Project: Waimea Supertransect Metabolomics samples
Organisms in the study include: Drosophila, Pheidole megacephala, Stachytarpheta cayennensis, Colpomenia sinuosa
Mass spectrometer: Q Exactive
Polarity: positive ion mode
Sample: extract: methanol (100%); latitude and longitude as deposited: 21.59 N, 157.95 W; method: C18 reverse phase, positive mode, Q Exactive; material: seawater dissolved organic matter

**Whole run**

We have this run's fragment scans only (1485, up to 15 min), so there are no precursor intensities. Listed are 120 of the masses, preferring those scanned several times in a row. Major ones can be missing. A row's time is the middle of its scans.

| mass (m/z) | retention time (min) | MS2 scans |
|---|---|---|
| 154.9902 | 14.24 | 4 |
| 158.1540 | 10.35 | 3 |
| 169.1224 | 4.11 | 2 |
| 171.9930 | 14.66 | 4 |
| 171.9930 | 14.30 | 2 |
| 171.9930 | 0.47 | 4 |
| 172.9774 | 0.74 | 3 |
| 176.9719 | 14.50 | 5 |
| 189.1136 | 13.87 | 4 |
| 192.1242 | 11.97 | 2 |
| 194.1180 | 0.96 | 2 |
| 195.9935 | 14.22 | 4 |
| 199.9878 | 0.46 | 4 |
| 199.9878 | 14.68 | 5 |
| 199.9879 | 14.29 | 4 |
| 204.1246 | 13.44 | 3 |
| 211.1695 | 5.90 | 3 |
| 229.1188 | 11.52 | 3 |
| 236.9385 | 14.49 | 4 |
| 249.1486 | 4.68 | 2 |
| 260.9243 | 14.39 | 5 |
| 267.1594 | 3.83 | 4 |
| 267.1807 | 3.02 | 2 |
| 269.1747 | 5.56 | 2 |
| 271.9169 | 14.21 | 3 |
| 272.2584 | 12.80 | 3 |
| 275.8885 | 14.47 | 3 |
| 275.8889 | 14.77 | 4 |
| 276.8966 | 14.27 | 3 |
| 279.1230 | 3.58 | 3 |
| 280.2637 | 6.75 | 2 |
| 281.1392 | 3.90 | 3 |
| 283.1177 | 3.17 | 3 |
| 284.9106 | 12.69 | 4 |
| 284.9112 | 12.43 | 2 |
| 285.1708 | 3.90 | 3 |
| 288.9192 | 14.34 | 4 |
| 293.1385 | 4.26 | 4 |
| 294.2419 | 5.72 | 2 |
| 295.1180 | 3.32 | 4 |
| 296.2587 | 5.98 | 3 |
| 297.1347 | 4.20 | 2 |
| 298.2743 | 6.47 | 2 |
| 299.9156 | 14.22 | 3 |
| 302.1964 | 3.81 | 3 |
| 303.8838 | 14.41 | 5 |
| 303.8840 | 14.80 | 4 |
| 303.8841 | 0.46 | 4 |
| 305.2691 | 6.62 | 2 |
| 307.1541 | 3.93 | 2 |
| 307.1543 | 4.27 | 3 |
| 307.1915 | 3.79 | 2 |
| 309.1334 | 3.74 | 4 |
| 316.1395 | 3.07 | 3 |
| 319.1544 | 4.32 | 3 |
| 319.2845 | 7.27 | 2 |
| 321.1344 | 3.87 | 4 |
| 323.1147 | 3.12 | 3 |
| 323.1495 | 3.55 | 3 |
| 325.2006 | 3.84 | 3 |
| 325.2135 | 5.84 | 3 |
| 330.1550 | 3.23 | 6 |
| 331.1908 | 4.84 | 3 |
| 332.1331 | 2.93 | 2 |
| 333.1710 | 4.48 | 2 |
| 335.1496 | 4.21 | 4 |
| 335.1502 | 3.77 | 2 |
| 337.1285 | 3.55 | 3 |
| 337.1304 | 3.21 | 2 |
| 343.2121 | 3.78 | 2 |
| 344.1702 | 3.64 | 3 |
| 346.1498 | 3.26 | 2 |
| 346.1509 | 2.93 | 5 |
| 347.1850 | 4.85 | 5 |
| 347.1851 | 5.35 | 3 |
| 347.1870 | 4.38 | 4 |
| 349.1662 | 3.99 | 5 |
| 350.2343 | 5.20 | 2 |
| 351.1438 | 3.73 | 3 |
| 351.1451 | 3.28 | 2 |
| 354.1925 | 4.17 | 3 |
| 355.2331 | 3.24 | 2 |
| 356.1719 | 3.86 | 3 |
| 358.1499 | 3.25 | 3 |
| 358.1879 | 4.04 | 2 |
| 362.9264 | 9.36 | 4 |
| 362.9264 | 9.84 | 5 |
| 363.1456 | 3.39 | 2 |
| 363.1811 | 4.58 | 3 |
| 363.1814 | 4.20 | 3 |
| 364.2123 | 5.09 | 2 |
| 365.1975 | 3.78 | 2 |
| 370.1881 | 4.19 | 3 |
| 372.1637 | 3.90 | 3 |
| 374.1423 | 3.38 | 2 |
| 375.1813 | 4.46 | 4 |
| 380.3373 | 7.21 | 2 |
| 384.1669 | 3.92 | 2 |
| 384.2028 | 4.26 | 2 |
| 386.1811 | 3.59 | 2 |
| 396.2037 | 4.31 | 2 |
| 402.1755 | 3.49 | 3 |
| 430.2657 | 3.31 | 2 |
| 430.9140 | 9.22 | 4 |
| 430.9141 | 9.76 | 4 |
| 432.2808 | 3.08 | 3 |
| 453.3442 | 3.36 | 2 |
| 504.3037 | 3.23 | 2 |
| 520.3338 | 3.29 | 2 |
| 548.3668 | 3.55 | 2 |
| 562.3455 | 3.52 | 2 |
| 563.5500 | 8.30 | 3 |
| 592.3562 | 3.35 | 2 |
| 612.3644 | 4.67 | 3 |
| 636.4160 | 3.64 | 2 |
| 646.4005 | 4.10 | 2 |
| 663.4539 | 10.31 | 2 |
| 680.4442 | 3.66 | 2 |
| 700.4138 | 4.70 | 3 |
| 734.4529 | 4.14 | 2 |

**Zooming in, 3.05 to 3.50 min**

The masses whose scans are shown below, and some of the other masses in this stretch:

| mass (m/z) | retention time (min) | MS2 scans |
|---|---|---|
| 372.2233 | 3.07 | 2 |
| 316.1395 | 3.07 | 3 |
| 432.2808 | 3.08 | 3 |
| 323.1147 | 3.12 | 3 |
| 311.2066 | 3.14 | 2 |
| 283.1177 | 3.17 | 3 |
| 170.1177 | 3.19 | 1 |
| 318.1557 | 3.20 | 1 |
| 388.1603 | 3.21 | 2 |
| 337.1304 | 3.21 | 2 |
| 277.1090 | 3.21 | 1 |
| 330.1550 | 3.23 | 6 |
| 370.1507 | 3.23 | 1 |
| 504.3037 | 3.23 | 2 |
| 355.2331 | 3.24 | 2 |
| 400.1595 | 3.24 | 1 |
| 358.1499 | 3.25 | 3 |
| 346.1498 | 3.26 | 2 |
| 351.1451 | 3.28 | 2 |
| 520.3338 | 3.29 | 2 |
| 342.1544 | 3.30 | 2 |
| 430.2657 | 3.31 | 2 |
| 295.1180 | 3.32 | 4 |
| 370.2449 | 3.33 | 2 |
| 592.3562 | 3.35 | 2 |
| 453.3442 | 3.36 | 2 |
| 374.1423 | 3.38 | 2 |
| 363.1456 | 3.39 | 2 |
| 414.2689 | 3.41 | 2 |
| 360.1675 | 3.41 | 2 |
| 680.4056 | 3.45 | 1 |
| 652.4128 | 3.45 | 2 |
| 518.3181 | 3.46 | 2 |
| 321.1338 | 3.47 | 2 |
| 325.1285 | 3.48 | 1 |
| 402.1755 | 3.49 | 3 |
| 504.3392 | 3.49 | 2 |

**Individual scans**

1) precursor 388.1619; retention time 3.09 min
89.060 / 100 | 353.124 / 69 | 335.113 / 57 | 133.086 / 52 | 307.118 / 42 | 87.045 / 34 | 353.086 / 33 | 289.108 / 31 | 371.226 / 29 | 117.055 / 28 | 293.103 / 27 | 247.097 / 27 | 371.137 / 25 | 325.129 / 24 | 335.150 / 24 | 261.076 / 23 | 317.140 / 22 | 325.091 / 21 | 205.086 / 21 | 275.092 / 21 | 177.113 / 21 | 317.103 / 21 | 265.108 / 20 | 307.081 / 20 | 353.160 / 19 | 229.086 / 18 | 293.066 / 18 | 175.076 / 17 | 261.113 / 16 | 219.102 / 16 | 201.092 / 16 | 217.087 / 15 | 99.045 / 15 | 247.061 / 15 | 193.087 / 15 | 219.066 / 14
C17H26NO9+; most likely C17H22O9 as [M+NH4]+. No structure assigned.
Annotated peaks: 87.045 = C4H7O2+; 89.060 = C4H9O2+; 99.045 = C5H7O2+; 117.055 = C5H9O3+; 133.086 = C6H13O3+; 175.076 = C11H11O2+; 177.113 = C8H17O4+; 193.087 = C11H13O3+; 201.092 = C13H13O2+; 205.086 = C12H13O3+; 219.102 = C13H15O3+; 229.086 = C14H13O3+; 247.097 = C14H15O4+; 261.076 = C14H13O5+; 261.113 = C15H17O4+; 265.108 = C14H17O5+; 275.092 = C15H15O5+; 289.108 = C16H17O5+; 293.066 = C14H13O7+; 293.103 = C15H17O6+; 307.081 = C15H15O7+; 307.118 = C16H19O6+; 317.103 = C17H17O6+; 325.129 = C16H21O7+; 335.113 = C17H19O7+; 353.124 = C17H21O8+

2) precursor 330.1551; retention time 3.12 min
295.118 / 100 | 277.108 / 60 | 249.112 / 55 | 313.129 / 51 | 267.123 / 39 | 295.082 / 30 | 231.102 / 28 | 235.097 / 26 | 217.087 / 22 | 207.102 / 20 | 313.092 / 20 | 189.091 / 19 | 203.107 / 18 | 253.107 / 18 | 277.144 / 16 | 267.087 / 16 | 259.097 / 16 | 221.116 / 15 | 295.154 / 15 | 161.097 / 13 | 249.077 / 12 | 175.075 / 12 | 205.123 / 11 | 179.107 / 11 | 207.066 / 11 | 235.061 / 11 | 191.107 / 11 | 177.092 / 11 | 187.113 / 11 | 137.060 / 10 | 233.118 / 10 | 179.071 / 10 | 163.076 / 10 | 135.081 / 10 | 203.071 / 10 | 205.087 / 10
C15H24NO7+; most likely C15H20O7 as [M+NH4]+. No structure assigned.
Annotated peaks: 135.081 = C9H11O+; 137.060 = C8H9O2+; 161.097 = C11H13O+; 163.076 = C10H11O2+; 175.075 = C11H11O2+; 177.092 = C11H13O2+; 179.071 = C10H11O3+; 179.107 = C11H15O2+; 187.113 = C13H15O+; 189.091 = C12H13O2+; 191.107 = C12H15O2+; 203.071 = C12H11O3+; 203.107 = C13H15O2+; 205.087 = C12H13O3+; 205.123 = C13H17O2+; 207.102 = C12H15O3+; 217.087 = C13H13O3+; 231.102 = C14H15O3+; 233.118 = C14H17O3+; 235.061 = C12H11O5+; 235.097 = C13H15O4+; 249.077 = C13H13O5+; 249.112 = C14H17O4+; 253.107 = C13H17O5+; 259.097 = C15H15O4+; 267.087 = C13H15O6+; 267.123 = C14H19O5+; 277.108 = C15H17O5+; 295.118 = C15H19O6+; 313.129 = C15H21O7+

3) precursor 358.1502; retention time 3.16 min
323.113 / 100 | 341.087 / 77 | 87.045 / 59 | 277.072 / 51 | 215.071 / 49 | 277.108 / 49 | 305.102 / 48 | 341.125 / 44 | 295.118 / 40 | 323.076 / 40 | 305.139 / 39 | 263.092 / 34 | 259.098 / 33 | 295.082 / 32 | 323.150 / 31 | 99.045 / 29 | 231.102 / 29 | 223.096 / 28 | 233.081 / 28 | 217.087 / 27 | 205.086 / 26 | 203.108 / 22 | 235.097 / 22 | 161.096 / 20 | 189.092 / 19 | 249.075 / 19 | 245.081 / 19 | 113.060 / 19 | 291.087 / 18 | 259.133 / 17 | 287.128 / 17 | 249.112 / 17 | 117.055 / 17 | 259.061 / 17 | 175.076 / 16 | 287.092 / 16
C16H24NO8+; most likely C16H20O8 as [M+NH4]+. No structure assigned.
Annotated peaks: 87.045 = C4H7O2+; 99.045 = C5H7O2+; 113.060 = C6H9O2+; 117.055 = C5H9O3+; 161.096 = C11H13O+; 175.076 = C11H11O2+; 189.092 = C12H13O2+; 203.108 = C13H15O2+; 205.086 = C12H13O3+; 215.071 = C13H11O3+; 217.087 = C13H13O3+; 223.096 = C12H15O4+; 231.102 = C14H15O3+; 233.081 = C13H13O4+; 235.097 = C13H15O4+; 245.081 = C14H13O4+; 259.061 = C14H11O5+; 259.098 = C15H15O4+; 263.092 = C14H15O5+; 277.072 = C14H13O6+; 277.108 = C15H17O5+; 287.092 = C16H15O5+; 291.087 = C15H15O6+; 295.082 = C14H15O7+; 295.118 = C15H19O6+; 305.102 = C16H17O6+; 323.113 = C16H19O7+; 341.125 = C16H21O8+

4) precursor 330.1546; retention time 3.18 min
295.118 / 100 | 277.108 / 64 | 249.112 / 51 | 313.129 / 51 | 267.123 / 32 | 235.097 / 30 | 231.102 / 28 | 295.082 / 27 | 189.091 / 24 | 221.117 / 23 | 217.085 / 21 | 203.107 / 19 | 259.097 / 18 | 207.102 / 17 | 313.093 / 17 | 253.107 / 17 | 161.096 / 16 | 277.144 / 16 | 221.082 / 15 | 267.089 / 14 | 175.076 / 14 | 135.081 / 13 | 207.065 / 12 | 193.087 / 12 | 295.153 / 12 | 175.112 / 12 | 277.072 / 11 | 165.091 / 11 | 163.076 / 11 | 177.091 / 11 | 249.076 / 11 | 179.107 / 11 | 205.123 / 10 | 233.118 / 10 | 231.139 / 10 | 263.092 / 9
C15H24NO7+; most likely C15H20O7 as [M+NH4]+. No structure assigned.
Annotated peaks: 135.081 = C9H11O+; 161.096 = C11H13O+; 163.076 = C10H11O2+; 165.091 = C10H13O2+; 175.076 = C11H11O2+; 175.112 = C12H15O+; 177.091 = C11H13O2+; 179.107 = C11H15O2+; 189.091 = C12H13O2+; 193.087 = C11H13O3+; 203.107 = C13H15O2+; 205.123 = C13H17O2+; 207.102 = C12H15O3+; 221.082 = C12H13O4+; 221.117 = C13H17O3+; 231.102 = C14H15O3+; 233.118 = C14H17O3+; 235.097 = C13H15O4+; 249.076 = C13H13O5+; 249.112 = C14H17O4+; 253.107 = C13H17O5+; 259.097 = C15H15O4+; 263.092 = C14H15O5+; 267.123 = C14H19O5+; 277.108 = C15H17O5+; 295.118 = C15H19O6+; 313.129 = C15H21O7+

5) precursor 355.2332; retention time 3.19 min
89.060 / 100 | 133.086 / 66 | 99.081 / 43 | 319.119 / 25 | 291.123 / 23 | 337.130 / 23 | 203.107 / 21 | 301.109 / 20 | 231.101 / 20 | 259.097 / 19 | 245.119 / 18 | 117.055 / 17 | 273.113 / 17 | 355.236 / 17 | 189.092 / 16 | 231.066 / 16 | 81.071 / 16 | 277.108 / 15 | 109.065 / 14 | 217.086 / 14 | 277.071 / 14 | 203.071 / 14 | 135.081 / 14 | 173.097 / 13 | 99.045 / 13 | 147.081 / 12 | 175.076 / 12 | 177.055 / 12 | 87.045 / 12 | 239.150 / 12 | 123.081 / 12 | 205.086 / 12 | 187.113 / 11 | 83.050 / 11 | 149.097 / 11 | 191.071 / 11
C16H35O8+; most likely C16H34O8 as [M+H]+. No structure assigned.
Annotated peaks: 81.071 = C6H9+; 83.050 = C5H7O+; 87.045 = C4H7O2+; 89.060 = C4H9O2+; 99.045 = C5H7O2+; 99.081 = C6H11O+; 109.065 = C7H9O+; 117.055 = C5H9O3+; 123.081 = C8H11O+; 133.086 = C6H13O3+; 135.081 = C9H11O+; 147.081 = C10H11O+; 149.097 = C10H13O+; 173.097 = C12H13O+; 175.076 = C11H11O2+; 187.113 = C13H15O+; 189.092 = C12H13O2+; 239.150 = C10H23O6+; 355.236 = precursor

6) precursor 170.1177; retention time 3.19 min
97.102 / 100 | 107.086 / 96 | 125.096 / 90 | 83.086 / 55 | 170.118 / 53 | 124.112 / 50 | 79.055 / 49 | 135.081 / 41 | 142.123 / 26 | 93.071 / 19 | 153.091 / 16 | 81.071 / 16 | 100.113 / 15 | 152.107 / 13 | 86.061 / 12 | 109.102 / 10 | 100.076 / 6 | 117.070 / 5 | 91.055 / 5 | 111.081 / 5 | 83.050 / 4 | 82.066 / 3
Ion formula C9H16NO2+; adduct and structure open.
Structure candidates for C9H17NO3 [M+H-H2O]+, most likely first: 9-amino-9-oxononanoic acid, NC(=O)CCCCCCCC(=O)O (0.10); other (0.90)
Annotated peaks: 79.055 = C6H7+; 81.071 = C6H9+; 83.086 = C6H11+; 86.061 = C4H8NO+; 91.055 = C7H7+; 93.071 = C7H9+; 97.102 = C7H13+; 100.076 = C5H10NO+; 100.113 = C6H14N+; 107.086 = C8H11+; 109.102 = C8H13+; 111.081 = C7H11O+; 117.070 = C9H9+; 124.112 = C8H14N+; 125.096 = C8H13O+; 135.081 = C9H11O+; 142.123 = C8H16NO+; 152.107 = C9H14NO+; 153.091 = C9H13O2+; 170.118 = precursor

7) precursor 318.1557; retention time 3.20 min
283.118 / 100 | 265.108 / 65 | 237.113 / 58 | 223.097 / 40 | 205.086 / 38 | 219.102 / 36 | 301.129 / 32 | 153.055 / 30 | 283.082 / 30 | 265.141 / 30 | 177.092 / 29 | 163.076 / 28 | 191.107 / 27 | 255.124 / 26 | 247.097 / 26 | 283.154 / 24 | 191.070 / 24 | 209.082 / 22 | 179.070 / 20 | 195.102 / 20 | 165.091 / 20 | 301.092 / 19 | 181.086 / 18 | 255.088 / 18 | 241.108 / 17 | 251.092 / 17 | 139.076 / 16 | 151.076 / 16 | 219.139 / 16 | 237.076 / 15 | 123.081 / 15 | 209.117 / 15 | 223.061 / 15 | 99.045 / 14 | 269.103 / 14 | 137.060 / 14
C14H24NO7+; most likely C14H20O7 as [M+NH4]+. No structure assigned.
Annotated peaks: 99.045 = C5H7O2+; 123.081 = C8H11O+; 137.060 = C8H9O2+; 139.076 = C8H11O2+; 151.076 = C9H11O2+; 153.055 = C8H9O3+; 163.076 = C10H11O2+; 165.091 = C10H13O2+; 177.092 = C11H13O2+; 181.086 = C10H13O3+; 191.070 = C11H11O3+; 191.107 = C12H15O2+; 195.102 = C11H15O3+; 205.086 = C12H13O3+; 209.082 = C11H13O4+; 219.102 = C13H15O3+; 223.061 = C11H11O5+; 223.097 = C12H15O4+; 237.076 = C12H13O5+; 237.113 = C13H17O4+; 241.108 = C12H17O5+; 247.097 = C14H15O4+; 251.092 = C13H15O5+; 255.088 = C12H15O6+; 255.124 = C13H19O5+; 265.108 = C14H17O5+; 269.103 = C13H17O6+; 283.118 = C14H19O6+; 301.129 = C14H21O7+

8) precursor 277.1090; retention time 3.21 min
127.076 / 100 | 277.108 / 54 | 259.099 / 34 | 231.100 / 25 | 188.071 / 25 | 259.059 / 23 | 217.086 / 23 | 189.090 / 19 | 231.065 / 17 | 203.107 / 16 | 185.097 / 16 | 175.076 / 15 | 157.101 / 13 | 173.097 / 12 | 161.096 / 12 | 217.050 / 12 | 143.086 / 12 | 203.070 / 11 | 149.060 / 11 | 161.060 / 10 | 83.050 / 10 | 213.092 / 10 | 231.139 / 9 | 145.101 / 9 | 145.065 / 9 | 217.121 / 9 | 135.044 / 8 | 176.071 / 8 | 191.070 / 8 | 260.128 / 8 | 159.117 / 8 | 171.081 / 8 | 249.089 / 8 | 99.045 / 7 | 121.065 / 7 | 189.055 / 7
Precursor loses H2O to 259.099. By mass alone: 159.117 C12H15+, 145.101 C11H13+, 143.086 C11H11+, 121.065 C8H9O+, 99.045 C5H7O2+, 83.050 C5H7O+.

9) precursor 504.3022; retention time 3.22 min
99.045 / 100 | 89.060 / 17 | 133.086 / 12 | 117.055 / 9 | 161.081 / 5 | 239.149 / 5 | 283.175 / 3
C21H46NO12+; most likely C21H42O12 as [M+NH4]+. No structure assigned. Likely class: Carboxylic acids and derivatives.
Structure candidates for C21H42O12 [M+NH4]+, most likely first: O=C(O)CCOCCOCCOCCOCCOCCOCCOCCOCCOCCO (0.26); O=C(CCOCCOCCOCCOCCOCCOCCOCCOCCO)OCCO (in silico) (0.07); other (0.67)
Annotated peaks: 89.060 = C4H9O2+; 99.045 = C5H7O2+; 117.055 = C5H9O3+; 133.086 = C6H13O3+; 161.081 = C7H13O4+; 239.149 = C10H23O6+

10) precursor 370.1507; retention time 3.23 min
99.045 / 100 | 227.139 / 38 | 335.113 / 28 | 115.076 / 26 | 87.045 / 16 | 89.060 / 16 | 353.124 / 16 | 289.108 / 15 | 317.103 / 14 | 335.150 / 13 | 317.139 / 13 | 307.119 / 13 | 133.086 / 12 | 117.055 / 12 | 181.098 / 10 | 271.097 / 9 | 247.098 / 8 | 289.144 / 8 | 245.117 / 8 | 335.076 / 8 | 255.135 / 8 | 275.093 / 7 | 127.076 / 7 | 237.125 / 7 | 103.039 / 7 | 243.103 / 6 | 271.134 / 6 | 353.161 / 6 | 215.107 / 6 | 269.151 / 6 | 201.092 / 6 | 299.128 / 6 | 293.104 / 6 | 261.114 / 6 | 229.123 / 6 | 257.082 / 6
C17H24NO8+; most likely C17H20O8 as [M+NH4]+. No structure assigned.
Annotated peaks: 87.045 = C4H7O2+; 89.060 = C4H9O2+; 99.045 = C5H7O2+; 103.039 = C4H7O3+; 115.076 = C6H11O2+; 117.055 = C5H9O3+; 127.076 = C7H11O2+; 133.086 = C6H13O3+; 201.092 = C13H13O2+; 215.107 = C14H15O2+; 229.123 = C15H17O2+; 243.103 = C15H15O3+; 247.098 = C14H15O4+; 257.082 = C15H13O4+; 261.114 = C15H17O4+; 271.097 = C16H15O4+; 275.093 = C15H15O5+; 289.108 = C16H17O5+; 293.104 = C15H17O6+; 307.119 = C16H19O6+; 317.103 = C17H17O6+; 335.113 = C17H19O7+; 353.124 = C17H21O8+

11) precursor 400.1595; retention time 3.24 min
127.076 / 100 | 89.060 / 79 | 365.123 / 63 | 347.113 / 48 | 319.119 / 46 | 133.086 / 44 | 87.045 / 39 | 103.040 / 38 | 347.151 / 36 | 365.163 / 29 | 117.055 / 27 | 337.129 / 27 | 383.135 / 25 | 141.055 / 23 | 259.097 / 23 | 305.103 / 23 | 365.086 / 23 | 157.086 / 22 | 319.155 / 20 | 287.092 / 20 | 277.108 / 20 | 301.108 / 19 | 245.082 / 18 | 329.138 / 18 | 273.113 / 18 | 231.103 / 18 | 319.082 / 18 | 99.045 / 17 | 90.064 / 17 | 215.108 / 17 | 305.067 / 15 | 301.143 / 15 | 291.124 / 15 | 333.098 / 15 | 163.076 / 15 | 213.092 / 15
C18H26NO9+; most likely C18H22O9 as [M+NH4]+. No structure assigned.
Annotated peaks: 87.045 = C4H7O2+; 89.060 = C4H9O2+; 99.045 = C5H7O2+; 103.040 = C4H7O3+; 117.055 = C5H9O3+; 127.076 = C7H11O2+; 133.086 = C6H13O3+; 141.055 = C7H9O3+; 157.086 = C8H13O3+; 163.076 = C10H11O2+; 213.092 = C14H13O2+; 215.108 = C14H15O2+; 231.103 = C14H15O3+; 259.097 = C15H15O4+; 273.113 = C16H17O4+; 277.108 = C15H17O5+; 287.092 = C16H15O5+; 291.124 = C16H19O5+; 301.108 = C17H17O5+; 305.067 = C15H13O7+; 305.103 = C16H17O6+; 319.082 = C16H15O7+; 319.119 = C17H19O6+; 333.098 = C17H17O7+; 337.129 = C17H21O7+; 347.113 = C18H19O7+; 365.123 = C18H21O8+; 383.135 = C18H23O9+

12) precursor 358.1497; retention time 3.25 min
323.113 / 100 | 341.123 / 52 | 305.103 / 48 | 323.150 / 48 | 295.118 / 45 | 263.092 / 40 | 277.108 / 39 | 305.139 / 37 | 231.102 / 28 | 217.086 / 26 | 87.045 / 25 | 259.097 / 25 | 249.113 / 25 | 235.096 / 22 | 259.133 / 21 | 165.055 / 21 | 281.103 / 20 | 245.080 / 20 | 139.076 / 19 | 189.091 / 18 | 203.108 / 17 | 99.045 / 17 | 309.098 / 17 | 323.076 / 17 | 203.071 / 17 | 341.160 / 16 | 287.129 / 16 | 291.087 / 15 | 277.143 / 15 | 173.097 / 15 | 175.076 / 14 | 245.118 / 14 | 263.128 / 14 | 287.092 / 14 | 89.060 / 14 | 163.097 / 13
C16H24NO8+; most likely C16H20O8 as [M+NH4]+. No structure assigned.
Annotated peaks: 87.045 = C4H7O2+; 89.060 = C4H9O2+; 99.045 = C5H7O2+; 139.076 = C8H11O2+; 163.097 = C7H15O4+; 165.055 = C9H9O3+; 173.097 = C12H13O+; 175.076 = C11H11O2+; 203.108 = C13H15O2+; 217.086 = C13H13O3+; 231.102 = C14H15O3+; 245.118 = C15H17O3+; 249.113 = C14H17O4+; 259.097 = C15H15O4+; 263.092 = C14H15O5+; 263.128 = C15H19O4+; 277.108 = C15H17O5+; 281.103 = C14H17O6+; 287.092 = C16H15O5+; 291.087 = C15H15O6+; 295.118 = C15H19O6+; 305.103 = C16H17O6+; 309.098 = C15H17O7+; 323.113 = C16H19O7+; 341.123 = C16H21O8+

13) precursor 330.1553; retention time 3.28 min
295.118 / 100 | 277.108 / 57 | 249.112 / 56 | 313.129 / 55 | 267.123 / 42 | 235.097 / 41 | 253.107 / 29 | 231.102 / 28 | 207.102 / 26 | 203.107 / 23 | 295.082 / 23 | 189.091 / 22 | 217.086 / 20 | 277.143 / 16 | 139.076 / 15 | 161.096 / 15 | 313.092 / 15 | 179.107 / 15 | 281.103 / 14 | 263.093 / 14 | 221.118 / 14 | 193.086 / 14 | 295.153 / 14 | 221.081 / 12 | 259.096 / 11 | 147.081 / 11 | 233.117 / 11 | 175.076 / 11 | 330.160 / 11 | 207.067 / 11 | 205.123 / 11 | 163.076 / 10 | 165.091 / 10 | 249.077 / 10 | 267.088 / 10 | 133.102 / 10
C15H24NO7+; most likely C15H20O7 as [M+NH4]+. No structure assigned.
Annotated peaks: 133.102 = C10H13+; 139.076 = C8H11O2+; 147.081 = C10H11O+; 161.096 = C11H13O+; 163.076 = C10H11O2+; 165.091 = C10H13O2+; 175.076 = C11H11O2+; 179.107 = C11H15O2+; 189.091 = C12H13O2+; 193.086 = C11H13O3+; 203.107 = C13H15O2+; 205.123 = C13H17O2+; 207.102 = C12H15O3+; 217.086 = C13H13O3+; 221.081 = C12H13O4+; 221.118 = C13H17O3+; 231.102 = C14H15O3+; 235.097 = C13H15O4+; 249.077 = C13H13O5+; 249.112 = C14H17O4+; 263.093 = C14H15O5+; 267.088 = C13H15O6+; 267.123 = C14H19O5+; 277.108 = C15H17O5+; 281.103 = C14H17O6+; 295.118 = C15H19O6+; 313.129 = C15H21O7+; 330.160 = precursor

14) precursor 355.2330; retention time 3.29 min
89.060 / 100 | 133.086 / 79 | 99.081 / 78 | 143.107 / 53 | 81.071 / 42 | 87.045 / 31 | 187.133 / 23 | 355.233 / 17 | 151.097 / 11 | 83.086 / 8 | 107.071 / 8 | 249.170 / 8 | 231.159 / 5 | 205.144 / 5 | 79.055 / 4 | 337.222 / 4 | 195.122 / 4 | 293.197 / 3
C16H35O8+; most likely C16H34O8 as [M+H]+. No structure assigned. Likely class: Organooxygen compounds.
Structure candidates for C16H34O8 [M+H]+, most likely first: CCC(CO)(COCCOCCO)COCCOCCOCCO (in silico) (0.15); other (0.85)
Annotated peaks: 79.055 = C6H7+; 81.071 = C6H9+; 83.086 = C6H11+; 87.045 = C4H7O2+; 89.060 = C4H9O2+; 99.081 = C6H11O+; 107.071 = C4H11O3+; 133.086 = C6H13O3+; 143.107 = C8H15O2+; 151.097 = C6H15O4+; 187.133 = C10H19O3+; 205.144 = C10H21O4+; 249.170 = C12H25O5+; 337.222 = C16H33O7+; 355.233 = precursor

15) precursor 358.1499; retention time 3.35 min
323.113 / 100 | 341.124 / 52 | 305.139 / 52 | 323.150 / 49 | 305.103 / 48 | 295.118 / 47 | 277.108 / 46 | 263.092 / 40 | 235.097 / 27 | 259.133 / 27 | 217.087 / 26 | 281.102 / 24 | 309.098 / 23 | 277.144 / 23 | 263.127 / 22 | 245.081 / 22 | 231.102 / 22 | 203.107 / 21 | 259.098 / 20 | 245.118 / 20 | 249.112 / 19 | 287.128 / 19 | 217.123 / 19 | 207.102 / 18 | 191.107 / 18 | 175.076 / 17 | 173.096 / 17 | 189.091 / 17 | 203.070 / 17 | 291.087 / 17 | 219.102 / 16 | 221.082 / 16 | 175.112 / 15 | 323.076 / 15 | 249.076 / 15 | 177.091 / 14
C16H24NO8+; most likely C16H20O8 as [M+NH4]+. No structure assigned.
Annotated peaks: 173.096 = C12H13O+; 175.076 = C11H11O2+; 175.112 = C12H15O+; 177.091 = C11H13O2+; 189.091 = C12H13O2+; 191.107 = C12H15O2+; 203.107 = C13H15O2+; 207.102 = C12H15O3+; 217.087 = C13H13O3+; 217.123 = C14H17O2+; 219.102 = C13H15O3+; 221.082 = C12H13O4+; 231.102 = C14H15O3+; 235.097 = C13H15O4+; 245.081 = C14H13O4+; 245.118 = C15H17O3+; 249.076 = C13H13O5+; 249.112 = C14H17O4+; 259.098 = C15H15O4+; 263.092 = C14H15O5+; 277.108 = C15H17O5+; 281.102 = C14H17O6+; 291.087 = C15H15O6+; 295.118 = C15H19O6+; 305.103 = C16H17O6+; 309.098 = C15H17O7+; 323.113 = C16H19O7+; 341.124 = C16H21O8+

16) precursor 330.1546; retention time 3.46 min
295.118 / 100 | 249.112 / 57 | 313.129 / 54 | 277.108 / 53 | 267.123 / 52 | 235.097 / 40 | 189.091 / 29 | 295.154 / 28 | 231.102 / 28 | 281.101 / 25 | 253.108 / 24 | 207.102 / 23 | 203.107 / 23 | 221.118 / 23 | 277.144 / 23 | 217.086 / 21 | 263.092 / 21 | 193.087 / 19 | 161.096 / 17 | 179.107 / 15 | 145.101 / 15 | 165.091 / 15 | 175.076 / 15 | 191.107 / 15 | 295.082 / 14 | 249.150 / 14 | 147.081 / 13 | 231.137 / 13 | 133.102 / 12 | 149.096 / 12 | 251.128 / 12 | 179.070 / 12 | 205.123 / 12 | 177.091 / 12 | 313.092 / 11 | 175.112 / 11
C15H24NO7+; most likely C15H20O7 as [M+NH4]+. No structure assigned.
Annotated peaks: 133.102 = C10H13+; 145.101 = C11H13+; 147.081 = C10H11O+; 149.096 = C10H13O+; 161.096 = C11H13O+; 175.076 = C11H11O2+; 175.112 = C12H15O+; 177.091 = C11H13O2+; 179.070 = C10H11O3+; 179.107 = C11H15O2+; 189.091 = C12H13O2+; 191.107 = C12H15O2+; 193.087 = C11H13O3+; 203.107 = C13H15O2+; 205.123 = C13H17O2+; 207.102 = C12H15O3+; 217.086 = C13H13O3+; 221.118 = C13H17O3+; 231.102 = C14H15O3+; 235.097 = C13H15O4+; 249.112 = C14H17O4+; 251.128 = C14H19O4+; 253.108 = C13H17O5+; 263.092 = C14H15O5+; 267.123 = C14H19O5+; 277.108 = C15H17O5+; 295.118 = C15H19O6+; 313.129 = C15H21O7+

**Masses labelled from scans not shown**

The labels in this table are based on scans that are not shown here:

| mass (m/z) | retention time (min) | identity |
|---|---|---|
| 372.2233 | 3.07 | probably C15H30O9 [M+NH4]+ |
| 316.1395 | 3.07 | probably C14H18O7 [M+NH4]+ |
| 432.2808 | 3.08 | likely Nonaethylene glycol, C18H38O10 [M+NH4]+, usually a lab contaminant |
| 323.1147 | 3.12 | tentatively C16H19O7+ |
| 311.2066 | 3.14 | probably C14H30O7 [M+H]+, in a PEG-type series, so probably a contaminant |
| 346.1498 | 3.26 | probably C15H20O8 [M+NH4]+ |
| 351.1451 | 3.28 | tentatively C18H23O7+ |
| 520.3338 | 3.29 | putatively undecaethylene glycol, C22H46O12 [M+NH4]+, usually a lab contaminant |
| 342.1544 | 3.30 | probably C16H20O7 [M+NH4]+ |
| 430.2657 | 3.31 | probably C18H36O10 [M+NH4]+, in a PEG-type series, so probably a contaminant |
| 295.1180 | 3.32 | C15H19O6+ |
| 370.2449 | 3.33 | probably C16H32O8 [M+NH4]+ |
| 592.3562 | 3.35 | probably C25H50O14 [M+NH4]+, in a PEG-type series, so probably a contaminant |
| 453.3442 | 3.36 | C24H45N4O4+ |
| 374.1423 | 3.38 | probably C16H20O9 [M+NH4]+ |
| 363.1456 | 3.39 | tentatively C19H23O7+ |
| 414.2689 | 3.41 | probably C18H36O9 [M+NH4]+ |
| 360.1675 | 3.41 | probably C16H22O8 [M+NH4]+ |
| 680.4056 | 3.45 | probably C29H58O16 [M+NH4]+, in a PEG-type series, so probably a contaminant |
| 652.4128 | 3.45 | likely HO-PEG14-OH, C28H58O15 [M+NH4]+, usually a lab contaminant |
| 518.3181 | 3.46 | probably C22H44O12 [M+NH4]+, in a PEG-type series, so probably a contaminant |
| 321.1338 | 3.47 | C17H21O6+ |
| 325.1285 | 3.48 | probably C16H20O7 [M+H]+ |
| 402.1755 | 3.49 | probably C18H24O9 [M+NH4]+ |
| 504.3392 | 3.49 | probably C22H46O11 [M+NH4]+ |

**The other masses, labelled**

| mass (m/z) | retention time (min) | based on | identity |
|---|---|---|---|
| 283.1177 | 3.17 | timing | probably [M+H-H2O]+ of the molecule that gives 318.1557 (C14H20O7) |
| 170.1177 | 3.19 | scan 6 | C9H16NO2+ |
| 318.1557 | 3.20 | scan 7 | probably C14H20O7 [M+NH4]+ |
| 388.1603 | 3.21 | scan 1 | probably C17H22O9 [M+NH4]+ |
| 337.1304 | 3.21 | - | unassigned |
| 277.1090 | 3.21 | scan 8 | unassigned |
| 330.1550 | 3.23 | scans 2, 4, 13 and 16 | probably C15H20O7 [M+NH4]+ |
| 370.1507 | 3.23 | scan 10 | probably C17H20O8 [M+NH4]+ |
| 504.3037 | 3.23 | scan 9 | probably C21H42O12 [M+NH4]+, in a PEG-type series, so probably a contaminant |
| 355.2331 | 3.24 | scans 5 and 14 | probably C16H34O8 [M+H]+, in a PEG-type series, so probably a contaminant |
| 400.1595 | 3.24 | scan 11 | probably C18H22O9 [M+NH4]+ |
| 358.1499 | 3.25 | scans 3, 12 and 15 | probably C16H20O8 [M+NH4]+ |

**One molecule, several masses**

- At 3.20 min, 2 masses probably come from one molecule, C14H20O7: 318.1557 [M+NH4]+ and 283.1177 [M+H-H2O]+.